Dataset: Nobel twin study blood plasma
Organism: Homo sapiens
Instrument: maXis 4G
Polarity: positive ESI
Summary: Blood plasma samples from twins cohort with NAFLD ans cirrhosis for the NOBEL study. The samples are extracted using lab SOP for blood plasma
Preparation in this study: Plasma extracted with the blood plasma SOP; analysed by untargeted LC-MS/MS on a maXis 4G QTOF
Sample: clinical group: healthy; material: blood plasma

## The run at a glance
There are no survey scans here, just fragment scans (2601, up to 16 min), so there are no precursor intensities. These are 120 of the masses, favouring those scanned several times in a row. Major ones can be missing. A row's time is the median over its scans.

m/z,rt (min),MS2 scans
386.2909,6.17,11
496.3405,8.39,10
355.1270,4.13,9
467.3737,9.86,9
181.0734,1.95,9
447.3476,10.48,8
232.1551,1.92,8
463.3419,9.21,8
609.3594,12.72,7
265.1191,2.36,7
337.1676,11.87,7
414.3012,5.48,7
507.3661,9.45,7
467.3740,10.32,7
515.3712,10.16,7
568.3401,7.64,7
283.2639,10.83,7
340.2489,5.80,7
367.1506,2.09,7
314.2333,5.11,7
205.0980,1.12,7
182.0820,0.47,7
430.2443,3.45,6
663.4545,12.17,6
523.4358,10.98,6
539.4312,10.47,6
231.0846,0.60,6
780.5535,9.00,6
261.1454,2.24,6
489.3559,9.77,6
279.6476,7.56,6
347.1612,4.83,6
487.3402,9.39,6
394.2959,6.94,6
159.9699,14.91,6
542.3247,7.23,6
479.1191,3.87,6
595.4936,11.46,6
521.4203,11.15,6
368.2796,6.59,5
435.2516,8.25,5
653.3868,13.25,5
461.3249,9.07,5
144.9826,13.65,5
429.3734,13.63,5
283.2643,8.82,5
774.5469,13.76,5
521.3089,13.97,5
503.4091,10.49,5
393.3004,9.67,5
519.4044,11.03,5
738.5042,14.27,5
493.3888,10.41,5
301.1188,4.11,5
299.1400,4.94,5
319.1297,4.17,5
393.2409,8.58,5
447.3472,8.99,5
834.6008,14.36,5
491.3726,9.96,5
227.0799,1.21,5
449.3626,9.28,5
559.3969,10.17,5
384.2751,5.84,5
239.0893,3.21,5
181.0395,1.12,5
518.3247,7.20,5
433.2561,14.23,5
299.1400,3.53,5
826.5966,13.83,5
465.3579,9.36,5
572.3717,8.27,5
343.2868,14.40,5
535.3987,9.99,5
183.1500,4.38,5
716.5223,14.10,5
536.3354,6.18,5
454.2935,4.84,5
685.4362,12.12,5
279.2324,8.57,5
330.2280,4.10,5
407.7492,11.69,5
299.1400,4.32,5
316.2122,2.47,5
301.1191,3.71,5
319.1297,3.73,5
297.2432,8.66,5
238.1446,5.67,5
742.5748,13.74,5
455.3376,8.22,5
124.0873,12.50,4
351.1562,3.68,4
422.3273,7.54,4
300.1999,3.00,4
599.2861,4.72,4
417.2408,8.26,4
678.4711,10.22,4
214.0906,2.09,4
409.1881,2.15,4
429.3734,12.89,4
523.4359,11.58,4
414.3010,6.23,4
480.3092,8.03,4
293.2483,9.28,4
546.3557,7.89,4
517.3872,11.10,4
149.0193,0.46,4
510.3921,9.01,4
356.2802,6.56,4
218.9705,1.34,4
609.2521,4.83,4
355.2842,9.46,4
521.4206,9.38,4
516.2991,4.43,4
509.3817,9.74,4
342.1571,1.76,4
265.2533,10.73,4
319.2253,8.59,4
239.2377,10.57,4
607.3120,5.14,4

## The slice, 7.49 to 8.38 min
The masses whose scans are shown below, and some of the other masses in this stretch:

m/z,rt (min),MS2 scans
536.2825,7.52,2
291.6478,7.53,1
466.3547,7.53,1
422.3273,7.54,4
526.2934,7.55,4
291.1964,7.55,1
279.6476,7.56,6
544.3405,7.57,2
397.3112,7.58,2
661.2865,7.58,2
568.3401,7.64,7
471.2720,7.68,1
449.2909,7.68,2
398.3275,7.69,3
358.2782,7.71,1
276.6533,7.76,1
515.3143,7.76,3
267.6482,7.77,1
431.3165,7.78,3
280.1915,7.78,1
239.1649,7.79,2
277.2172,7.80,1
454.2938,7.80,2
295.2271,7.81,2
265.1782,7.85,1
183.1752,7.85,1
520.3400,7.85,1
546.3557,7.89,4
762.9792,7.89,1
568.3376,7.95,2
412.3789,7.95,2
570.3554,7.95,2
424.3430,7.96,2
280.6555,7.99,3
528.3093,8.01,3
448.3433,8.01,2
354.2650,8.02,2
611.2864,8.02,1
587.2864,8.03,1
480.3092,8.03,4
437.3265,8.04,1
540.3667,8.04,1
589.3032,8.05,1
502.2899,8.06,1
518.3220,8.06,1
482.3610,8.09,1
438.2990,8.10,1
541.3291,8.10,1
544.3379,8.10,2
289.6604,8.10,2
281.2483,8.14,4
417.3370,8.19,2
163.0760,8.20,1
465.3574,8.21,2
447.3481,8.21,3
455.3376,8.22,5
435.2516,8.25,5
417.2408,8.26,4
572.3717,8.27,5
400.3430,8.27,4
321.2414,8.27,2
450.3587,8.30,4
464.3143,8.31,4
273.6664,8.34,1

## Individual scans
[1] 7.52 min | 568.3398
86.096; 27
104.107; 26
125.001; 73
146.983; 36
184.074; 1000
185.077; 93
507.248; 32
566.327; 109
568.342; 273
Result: Composition C30H51NO7P+; not identified further. (p = 0.99). Class: Glycerophospholipids.
Peak formulas, by exact mass:
568.342: C30H51NO7P+ precursor
184.074: C5H15NO4P+
125.001: C2H6O4P+

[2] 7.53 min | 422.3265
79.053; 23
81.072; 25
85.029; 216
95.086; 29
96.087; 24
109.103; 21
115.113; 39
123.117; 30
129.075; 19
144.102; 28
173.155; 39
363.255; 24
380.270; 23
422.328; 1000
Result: Lipid: CAR 18:3 (C25H43NO4, [M+H]+).
Peak formulas, by exact mass:
422.328: C25H44NO4+ precursor
363.255: C22H35O4+ (C3H9N lost)
173.155: C10H21O2+
144.102: C7H14NO2+
123.117: C9H15+
115.113: C7H15O+
95.086: C7H11+
85.029: C4H5O2+

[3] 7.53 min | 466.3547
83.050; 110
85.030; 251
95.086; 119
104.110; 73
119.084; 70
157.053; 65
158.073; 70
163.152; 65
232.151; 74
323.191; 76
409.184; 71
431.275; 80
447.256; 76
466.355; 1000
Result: Level 3: CAR 20:3;O | C27H47NO5 | [M+H]+. The places of the oxygens and of any double bond are not determined.
Peak formulas, by exact mass:
466.355: C27H48NO5+ precursor
158.073: C11H10O+•
157.053: C10H7NO+•
95.086: C7H11+
85.030: C4H5O2+
83.050: C5H7O+

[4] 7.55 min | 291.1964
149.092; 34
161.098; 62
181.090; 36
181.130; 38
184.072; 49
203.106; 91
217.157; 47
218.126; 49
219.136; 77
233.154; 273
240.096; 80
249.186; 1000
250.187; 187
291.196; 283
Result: Composition C18H27O3+; not identified further. A better scan would help confirm this. (p = 0.97).
Structure candidates for C18H26O3 [M+H]+, most likely first:
Octinoxate, CCCCC(CC)COC(=O)C=Cc1ccc(OC)cc1, p=9%
COc1cc(C)c(OC(C)=O)c2c1C(C)CCC2C(C)C, p=4%
none of these, p=87%
Peak formulas, by exact mass:
291.196: C18H27O3+ precursor
249.186: C16H25O2+ (C2H2O lost)
233.154: C15H21O2+ (C3H6O lost)
203.106: C13H15O2+ (C5H12O lost)
161.098: C11H13O+

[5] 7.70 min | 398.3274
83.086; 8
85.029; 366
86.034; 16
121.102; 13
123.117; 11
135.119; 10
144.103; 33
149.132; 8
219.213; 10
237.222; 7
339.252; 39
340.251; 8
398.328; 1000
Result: C23H44NO4+; most likely C23H44NO4 as [M]+. No structure assigned. (p = 0.99). Class: Fatty Acyls.
Peak formulas, by exact mass:
398.328: C23H44NO4+ precursor
339.252: C20H35O4+ (C3H9N lost)
144.103: C7H14NO2+
85.029: C4H5O2+

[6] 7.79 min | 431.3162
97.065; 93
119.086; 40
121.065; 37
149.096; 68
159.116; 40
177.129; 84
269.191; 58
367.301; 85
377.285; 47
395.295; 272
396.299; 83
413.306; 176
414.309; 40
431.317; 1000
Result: Level 3: C27H42O4 | [M+H]+ | CC(CCCC(C)C1CCC2C3C(O)CC4=CC(=O)CCC4(C)C3CCC12C)C(=O)O or isomer.
Peak formulas, by exact mass:
431.317: C27H43O4+ precursor
413.306: C27H41O3+ (H2O lost)
395.295: C27H39O2+ (2 H2O lost)
377.285: C27H37O+ (3 H2O lost)
367.301: C26H39O+ (CH2O2 + H2O lost)
269.191: C19H25O+
177.129: C12H17O+
149.096: C10H13O+
119.086: C9H11+
97.065: C6H9O+

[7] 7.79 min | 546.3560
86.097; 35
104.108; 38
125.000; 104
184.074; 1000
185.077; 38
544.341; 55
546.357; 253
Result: LPC 20:3, C28H52NO7P, [M+H]+; lysophosphatidylcholine by its class-specific fragments. The chain is known only by its carbons and double bonds.
Peak formulas, by exact mass:
546.357: C28H53NO7P+ precursor
184.074: C5H15NO4P+
125.000: C2H6O4P+

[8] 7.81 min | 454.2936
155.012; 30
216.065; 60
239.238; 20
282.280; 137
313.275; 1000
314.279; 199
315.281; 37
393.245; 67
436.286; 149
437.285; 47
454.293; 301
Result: Lipid: LPE 16:0 (C21H44NO7P, [M+H]+). Branching and the place of the chain on the backbone are not determined.
Peak formulas, by exact mass:
454.293: C21H45NO7P+ precursor
436.286: C21H43NO6P+ (H2O lost)
313.275: C19H37O3+
282.280: C18H36NO+
216.065: C5H15NO6P+

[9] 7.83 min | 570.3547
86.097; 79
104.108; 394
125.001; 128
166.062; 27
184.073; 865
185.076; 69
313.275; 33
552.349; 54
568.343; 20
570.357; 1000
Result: [M+H]+ of LPC 22:5, C30H52NO7P (rule-based lipid annotation).
Peak formulas, by exact mass:
570.357: C30H53NO7P+ precursor
552.349: C30H51NO6P+ (H2O lost)
184.073: C5H15NO4P+
125.001: C2H6O4P+
104.108: C5H14NO+
86.097: C5H12N+

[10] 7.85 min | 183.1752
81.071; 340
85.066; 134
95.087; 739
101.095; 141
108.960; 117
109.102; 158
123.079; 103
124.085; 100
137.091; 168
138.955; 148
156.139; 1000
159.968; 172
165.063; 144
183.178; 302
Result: Ion formula probably C12H23O+. Much of the strong signal is not assigned to this ion.

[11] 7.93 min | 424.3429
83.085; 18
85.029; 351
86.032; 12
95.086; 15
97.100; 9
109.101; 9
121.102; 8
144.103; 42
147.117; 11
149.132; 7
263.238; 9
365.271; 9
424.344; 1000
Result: Composition C25H46NO4+; not identified further. (p = 1.00). Class: Fatty Acyls.
Peak formulas, by exact mass:
424.344: C25H46NO4+ precursor
144.103: C7H14NO2+
95.086: C7H11+
85.029: C4H5O2+
83.085: C6H11+

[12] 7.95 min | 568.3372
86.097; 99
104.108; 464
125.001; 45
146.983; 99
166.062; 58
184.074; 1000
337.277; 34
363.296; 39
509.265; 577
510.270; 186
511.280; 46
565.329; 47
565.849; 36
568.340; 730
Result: Elutes with scan 7, and together they fit one molecule, C28H52NO7P, as [M+H]+ there and [M+Na]+ here. That would make the ion C28H52NNaO7P+.
Peak formulas, by exact mass:
568.340: C28H52NNaO7P+ precursor
511.280: C25H45NaO7P+ (C3H7N lost)
509.265: C25H43NaO7P+ (C3H9N lost)
146.983: C2H5NaO4P+
104.108: C5H14NO+
86.097: C5H12N+

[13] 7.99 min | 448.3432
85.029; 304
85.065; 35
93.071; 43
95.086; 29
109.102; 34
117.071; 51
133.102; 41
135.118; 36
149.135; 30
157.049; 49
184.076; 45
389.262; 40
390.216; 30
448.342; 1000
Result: Composition C27H46NO4+; not identified further. (p = 0.99).
Peak formulas, by exact mass:
184.076: C12H10NO+
157.049: C7H9O4+
135.118: C10H15+
133.102: C10H13+
109.102: C8H13+
95.086: C7H11+
93.071: C7H9+
85.065: C5H9O+
85.029: C4H5O2+

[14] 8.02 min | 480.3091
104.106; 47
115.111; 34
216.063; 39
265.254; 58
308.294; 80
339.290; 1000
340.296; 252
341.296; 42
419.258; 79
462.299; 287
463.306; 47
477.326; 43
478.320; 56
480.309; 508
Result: LPE 18:1, C23H46NO7P, [M+H]+; lysophosphatidylethanolamine by its class-specific fragments.
Peak formulas, by exact mass:
480.309: C23H47NO7P+ precursor
462.299: C23H45NO6P+ (H2O lost)
419.258: C21H40O6P+ (C2H7NO lost)
339.290: C21H39O3+
308.294: C20H38NO+
265.254: C18H33O+

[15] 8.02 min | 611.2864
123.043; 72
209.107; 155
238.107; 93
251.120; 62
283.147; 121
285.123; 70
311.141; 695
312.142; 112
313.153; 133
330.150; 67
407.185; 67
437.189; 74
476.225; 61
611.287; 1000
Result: C33H40N4NaO6+; most likely C33H40N4O6 as [M+Na]+. No structure assigned. (p = 0.90). Class: Tetrapyrroles and derivatives. This ion alone may not settle the call.
Peak formulas, by exact mass:
611.287: C33H40N4NaO6+ precursor
330.150: C22H20NO2+
251.120: C16H15N2O+
123.043: C5H8NaO2+

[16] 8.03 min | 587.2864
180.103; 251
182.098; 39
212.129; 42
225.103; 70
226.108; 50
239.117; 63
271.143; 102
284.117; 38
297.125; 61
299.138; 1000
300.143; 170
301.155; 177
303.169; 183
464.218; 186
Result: C33H39N4O6+; most likely C33H38N4O6 as [M+H]+. No structure assigned. (p = 0.77). Class: Tetrapyrroles and derivatives.
Structure candidates for C33H38N4O6 [M+H]+, most likely first:
C=CC1=C(C)C(=Cc2[nH]c(Cc3[nH]c(CC4NC(=O)C(C)=C4C=C)c(C)c3CCC(=O)O)c(CCC(=O)O)c2C)NC1=O, p=46%
C=CC1=C(C)C(=Cc2[nH]c(Cc3[nH]c(CC4NC(=O)C(C)=C4C=C)c(C)c3CCOC=O)c(CCC(=O)O)c2C)NC1=O, p=4%
C=CC1=C(C)C(Cc2[nH]c(C3CC(=O)c4c3[nH]c(Cc3[nH]c(C=O)c(C)c3CCO)c4C)c(CCC(=O)O)c2C)NC1=O, p=3%
none of these, p=47%
Peak formulas, by exact mass:
464.218: C26H30N3O5+
301.155: C17H21N2O3+
299.138: C14H21NO6+•
297.125: C17H17N2O3+
271.143: C13H21NO5+•
239.117: C15H15N2O+
226.108: C11H16NO4+
225.103: C14H13N2O+
212.129: C11H18NO3+
180.103: C10H14NO2+

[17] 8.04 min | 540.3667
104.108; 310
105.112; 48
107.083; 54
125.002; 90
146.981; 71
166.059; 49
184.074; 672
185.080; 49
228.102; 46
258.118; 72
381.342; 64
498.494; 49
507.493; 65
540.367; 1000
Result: Composition C26H55NO8P+; not identified further. (p = 0.96).
Structure candidates for C26H54NO8P [M+H]+, most likely first:
CCCCCCCCCCCCCCCCCC(=O)OCC(COP(=O)([O-])OCC[N+](C)(C)C)OO, p=14%
none of these, p=86%
Peak formulas, by exact mass:
540.367: C26H55NO8P+ precursor
228.102: C14H14NO2+
184.074: C5H15NO4P+
104.108: C5H14NO+

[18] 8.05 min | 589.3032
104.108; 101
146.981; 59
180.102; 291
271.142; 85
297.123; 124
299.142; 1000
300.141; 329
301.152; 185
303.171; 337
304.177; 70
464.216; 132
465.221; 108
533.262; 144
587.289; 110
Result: Appears at about the same time as scan 15, and the two masses fit one molecule, C33H40N4O6, as [M+Na]+ there and [M+H]+ here. Tentatively C=CC1=C(C)C(Cc2[nH]c(Cc3[nH]c(C=C4NC(=O)C(C)=C4CC)c(C)c3CCC(=O)O)c(CCC(=O)O)c2C)NC1=O or a related isomer (C33H40N4O6, [M+H]+). (p = 0.50).
Peak formulas, by exact mass:
465.221: C30H29N2O3+
303.171: C17H23N2O3+
301.152: C12H21N4O5+
300.141: C21H18NO+
299.142: C17H19N2O3+
297.123: C17H17N2O3+
271.142: C11H19N4O4+
104.108: C5H14NO+

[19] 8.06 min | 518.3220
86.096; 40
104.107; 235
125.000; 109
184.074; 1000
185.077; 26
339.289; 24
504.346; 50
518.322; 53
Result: Fragments are those of a lysophosphatidylcholine. Mass fits LPC 18:3, C26H48NO7P, as [M+H]+.
Peak formulas, by exact mass:
518.322: C26H49NO7P+ precursor
184.074: C5H15NO4P+
125.000: C2H6O4P+
104.107: C5H14NO+
86.096: C5H12N+

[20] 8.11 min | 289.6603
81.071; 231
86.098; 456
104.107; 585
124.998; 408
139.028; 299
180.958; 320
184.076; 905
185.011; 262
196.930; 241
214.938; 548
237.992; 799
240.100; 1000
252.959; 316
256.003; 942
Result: Small ions: 86.098 C5H12N+, 81.071 C6H9+.

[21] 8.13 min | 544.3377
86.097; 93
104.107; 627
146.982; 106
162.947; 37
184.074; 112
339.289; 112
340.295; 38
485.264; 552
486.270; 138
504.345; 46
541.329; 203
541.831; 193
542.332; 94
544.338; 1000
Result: C26H52NNaO7P+; most likely C26H52NO7P as [M+Na]+. No structure assigned. (p = 0.97).
Peak formulas, by exact mass:
544.338: C26H52NNaO7P+ precursor
485.264: C23H43NaO7P+ (C3H9N lost)
146.982: C2H5NaO4P+
104.107: C5H14NO+
86.097: C5H12N+

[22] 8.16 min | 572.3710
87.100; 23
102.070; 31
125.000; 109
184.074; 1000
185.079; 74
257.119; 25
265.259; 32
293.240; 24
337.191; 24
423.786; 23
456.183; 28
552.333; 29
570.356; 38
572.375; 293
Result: Level 3: LPC 22:4 | C30H54NO7P | [M+H]+.
Peak formulas, by exact mass:
572.375: C30H55NO7P+ precursor
184.074: C5H15NO4P+
125.000: C2H6O4P+

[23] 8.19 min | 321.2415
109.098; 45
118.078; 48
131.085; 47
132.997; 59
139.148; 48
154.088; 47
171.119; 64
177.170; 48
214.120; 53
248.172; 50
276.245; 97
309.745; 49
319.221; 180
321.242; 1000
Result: Ion formula probably C20H33O3+. This spectrum alone may not be enough to confirm it.

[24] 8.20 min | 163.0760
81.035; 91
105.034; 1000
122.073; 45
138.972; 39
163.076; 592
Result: C10H11O2+; most likely C10H10O2 as [M+H]+. No structure assigned. (p = 0.86).
Structure candidates for C10H10O2 [M+H]+, most likely first:
Allyl benzoate, C=CCOC(=O)c1ccccc1, p=34%
1-(7-methoxycyclohepta-1,3,4,6-tetraen-1-yl)ethanone, COC1=CC=C=CC=C1C(C)=O, p=14%
Benzoylacetone, CC(=O)CC(=O)c1ccccc1, p=11%
none of these, p=41%
Peak formulas, by exact mass:
163.076: C10H11O2+ precursor
105.034: C7H5O+ (C3H6O lost)

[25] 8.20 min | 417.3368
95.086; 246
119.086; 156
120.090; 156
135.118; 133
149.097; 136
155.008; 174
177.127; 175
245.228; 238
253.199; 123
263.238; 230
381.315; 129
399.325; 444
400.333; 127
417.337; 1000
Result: Composition C27H45O3+; not identified further. (p = 1.00).
Peak formulas, by exact mass:
417.337: C27H45O3+ precursor
399.325: C27H43O2+ (H2O lost)
381.315: C27H41O+ (2 H2O lost)
263.238: C18H31O+
245.228: C18H29+
177.127: C12H17O+
149.097: C10H13O+
135.118: C10H15+
119.086: C9H11+
95.086: C7H11+

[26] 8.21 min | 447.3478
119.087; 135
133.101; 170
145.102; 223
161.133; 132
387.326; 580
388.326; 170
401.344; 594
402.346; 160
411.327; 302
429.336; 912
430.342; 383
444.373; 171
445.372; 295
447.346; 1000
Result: C28H47O4+; most likely C28H46O4 as [M+H]+. No structure assigned. (p = 0.84).
Peak formulas, by exact mass:
447.346: C28H47O4+ precursor
429.336: C28H45O3+ (H2O lost)
411.327: C28H43O2+ (2 H2O lost)
401.344: C27H45O2+ (CH2O2 lost)
387.326: C26H43O2+ (C2H4O2 lost)
161.133: C12H17+
145.102: C11H13+
119.087: C9H11+

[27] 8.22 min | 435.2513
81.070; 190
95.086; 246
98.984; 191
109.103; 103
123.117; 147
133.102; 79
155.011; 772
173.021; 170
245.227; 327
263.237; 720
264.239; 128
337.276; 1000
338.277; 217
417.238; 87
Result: A weak lead: LPA 18:2, C21H39O7P, [M+H]+. (p = 0.54).
Peak formulas, by exact mass:
337.276: C21H37O3+ (H3PO4 lost)
263.237: C18H31O+
245.227: C18H29+
173.021: C3H10O6P+
155.011: C3H8O5P+
133.102: C10H13+
123.117: C9H15+
98.984: H4O4P+
95.086: C7H11+
81.070: C6H9+

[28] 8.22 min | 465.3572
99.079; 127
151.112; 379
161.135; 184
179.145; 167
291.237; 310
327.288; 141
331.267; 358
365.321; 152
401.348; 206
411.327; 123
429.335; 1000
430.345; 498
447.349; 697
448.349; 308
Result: Ion formula probably C28H49O5+. This ion alone may not settle the call.

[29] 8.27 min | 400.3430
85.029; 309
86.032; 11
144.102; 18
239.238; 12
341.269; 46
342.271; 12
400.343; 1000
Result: Lipid: CAR 16:0 (C23H45NO4, [M+H]+).
Peak formulas, by exact mass:
400.343: C23H46NO4+ precursor
341.269: C20H37O4+ (C3H9N lost)
144.102: C7H14NO2+
85.029: C4H5O2+

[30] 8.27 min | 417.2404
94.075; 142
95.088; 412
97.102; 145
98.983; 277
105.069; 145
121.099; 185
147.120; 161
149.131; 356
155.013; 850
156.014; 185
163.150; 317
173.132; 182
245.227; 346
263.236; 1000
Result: Comes out with scan 27, and the two masses fit one molecule, C21H39O7P, as [M+H]+ there and [M+H-H2O]+ here. That would make the ion C21H38O6P+.

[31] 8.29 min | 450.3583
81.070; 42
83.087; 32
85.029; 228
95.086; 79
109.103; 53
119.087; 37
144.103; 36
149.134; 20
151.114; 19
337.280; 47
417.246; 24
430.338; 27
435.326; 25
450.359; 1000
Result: Composition C27H48NO4+; not identified further. (p = 0.93).
Peak formulas, by exact mass:
450.359: C27H48NO4+ precursor
337.280: C24H35N+•
149.134: C11H17+
144.103: C7H14NO2+
95.086: C7H11+
85.029: C4H5O2+
81.070: C6H9+

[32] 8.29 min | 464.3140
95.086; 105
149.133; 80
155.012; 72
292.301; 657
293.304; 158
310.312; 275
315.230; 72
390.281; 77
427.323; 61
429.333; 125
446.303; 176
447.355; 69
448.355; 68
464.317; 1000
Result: A weak lead: LPE O-18:2, C23H46NO6P, [M+H]+. (p = 0.58).
Peak formulas, by exact mass:
464.317: C23H47NO6P+ precursor
446.303: C23H45NO5P+ (H2O lost)
390.281: C20H41NO4P+ (C3H6O2 lost)
310.312: C20H40NO+
292.301: C20H38N+
149.133: C11H17+
95.086: C7H11+

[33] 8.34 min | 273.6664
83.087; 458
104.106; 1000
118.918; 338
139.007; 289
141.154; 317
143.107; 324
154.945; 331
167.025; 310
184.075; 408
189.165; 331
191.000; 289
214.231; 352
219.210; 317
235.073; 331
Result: Reads as inorganic or metal-containing ion. A better scan would help confirm this. (p = 0.73)

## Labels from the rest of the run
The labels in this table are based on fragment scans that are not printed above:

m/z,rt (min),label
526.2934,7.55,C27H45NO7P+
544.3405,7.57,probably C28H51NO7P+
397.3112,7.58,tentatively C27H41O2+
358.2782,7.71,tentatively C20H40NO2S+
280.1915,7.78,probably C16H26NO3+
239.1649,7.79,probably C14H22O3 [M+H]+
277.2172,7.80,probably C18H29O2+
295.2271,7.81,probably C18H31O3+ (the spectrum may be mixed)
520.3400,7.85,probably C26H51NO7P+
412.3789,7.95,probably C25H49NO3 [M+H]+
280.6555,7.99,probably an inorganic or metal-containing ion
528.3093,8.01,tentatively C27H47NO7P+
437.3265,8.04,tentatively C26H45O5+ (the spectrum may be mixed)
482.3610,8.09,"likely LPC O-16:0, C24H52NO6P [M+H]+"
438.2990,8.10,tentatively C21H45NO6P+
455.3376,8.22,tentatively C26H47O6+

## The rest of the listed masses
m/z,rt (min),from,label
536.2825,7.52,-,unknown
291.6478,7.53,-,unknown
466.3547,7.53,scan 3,"CAR 20:3;O, C27H47NO5 [M+H]+"
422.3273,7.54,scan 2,"CAR 18:3, C25H43NO4 [M+H]+"
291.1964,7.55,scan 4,probably C18H27O3+
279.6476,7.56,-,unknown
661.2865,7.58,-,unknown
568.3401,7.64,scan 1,C30H51NO7P+
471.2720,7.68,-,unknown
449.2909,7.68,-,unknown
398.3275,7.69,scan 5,probably C23H44NO4 [M]+
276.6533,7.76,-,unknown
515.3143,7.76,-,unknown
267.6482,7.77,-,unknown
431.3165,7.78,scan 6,"tentatively CC(CCCC(C)C1CCC2C3C(O)CC4=CC(=O)CCC4(C)C3CCC12C)C(=O)O or an isomer, C27H42O4 [M+H]+"
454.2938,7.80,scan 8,"LPE 16:0, C21H44NO7P [M+H]+"
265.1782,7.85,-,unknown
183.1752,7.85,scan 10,tentatively C12H23O+ (the spectrum may be mixed)
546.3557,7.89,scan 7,"LPC 20:3, C28H52NO7P [M+H]+"
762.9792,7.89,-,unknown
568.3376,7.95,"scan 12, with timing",probably [M+Na]+ of the molecule that gives 546.3557 (LPC 20:3)
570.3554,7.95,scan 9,"LPC 22:5, C30H52NO7P [M+H]+"
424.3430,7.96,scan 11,C25H46NO4+
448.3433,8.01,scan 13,C27H46NO4+
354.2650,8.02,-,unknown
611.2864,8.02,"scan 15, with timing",probably [M+Na]+ of the molecule that gives 589.3032 (C33H40N4O6)
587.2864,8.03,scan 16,probably C33H38N4O6 [M+H]+
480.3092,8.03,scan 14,"LPE 18:1, C23H46NO7P [M+H]+"
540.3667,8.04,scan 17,C26H55NO8P+
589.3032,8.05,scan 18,"tentatively C=CC1=C(C)C(Cc2[nH]c(Cc3[nH]c(C=C4NC(=O)C(C)=C4CC)c(C)c3CCC(=O)O)c(CCC(=O)O)c2C)NC1=O or an isomer, C33H40N4O6 [M+H]+"
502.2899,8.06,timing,probably [M+Na]+ of the molecule that gives 480.3092 (LPE 18:1)
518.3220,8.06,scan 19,"LPC 18:3, C26H48NO7P [M+H]+"
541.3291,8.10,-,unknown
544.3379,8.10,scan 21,probably C26H52NO7P [M+Na]+
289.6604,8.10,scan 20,unknown
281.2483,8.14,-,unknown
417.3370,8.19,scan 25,C27H45O3+
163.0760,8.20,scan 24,probably C10H10O2 [M+H]+
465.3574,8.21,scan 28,tentatively C28H49O5+
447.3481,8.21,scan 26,probably C28H46O4 [M+H]+
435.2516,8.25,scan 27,"tentatively LPA 18:2, C21H39O7P [M+H]+"
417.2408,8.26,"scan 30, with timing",probably [M+H-H2O]+ of the molecule that gives 435.2516 (tentatively LPA 18:2)
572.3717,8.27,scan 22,"LPC 22:4, C30H54NO7P [M+H]+"
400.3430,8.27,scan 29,"CAR 16:0, C23H45NO4 [M+H]+"
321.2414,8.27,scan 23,tentatively C20H33O3+
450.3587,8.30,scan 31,C27H48NO4+
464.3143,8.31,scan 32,"tentatively LPE O-18:2, C23H46NO6P [M+H]+"
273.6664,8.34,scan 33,probably an inorganic or metal-containing ion

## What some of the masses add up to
- At 7.89 min, 2 masses probably come from one molecule, LPC 20:3 (C28H52NO7P): 546.3557 [M+H]+ and 568.3376 [M+Na]+.
- At 8.03 min, 2 masses probably come from one molecule, LPE 18:1 (C23H46NO7P): 480.3092 [M+H]+ and 502.2899 [M+Na]+.
- At 8.05 min, 2 masses probably come from one molecule, tentatively C=CC1=C(C)C(Cc2[nH]c(Cc3[nH]c(C=C4NC(=O)C(C)=C4CC)c(C)c3CCC(=O)O)c(CCC(=O)O)c2C)NC1=O or an isomer (C33H40N4O6): 589.3032 [M+H]+ and 611.2864 [M+Na]+.
- At 8.25 min, 2 masses probably come from one molecule, tentatively LPA 18:2 (C21H39O7P): 435.2516 [M+H]+ and 417.2408 [M+H-H2O]+.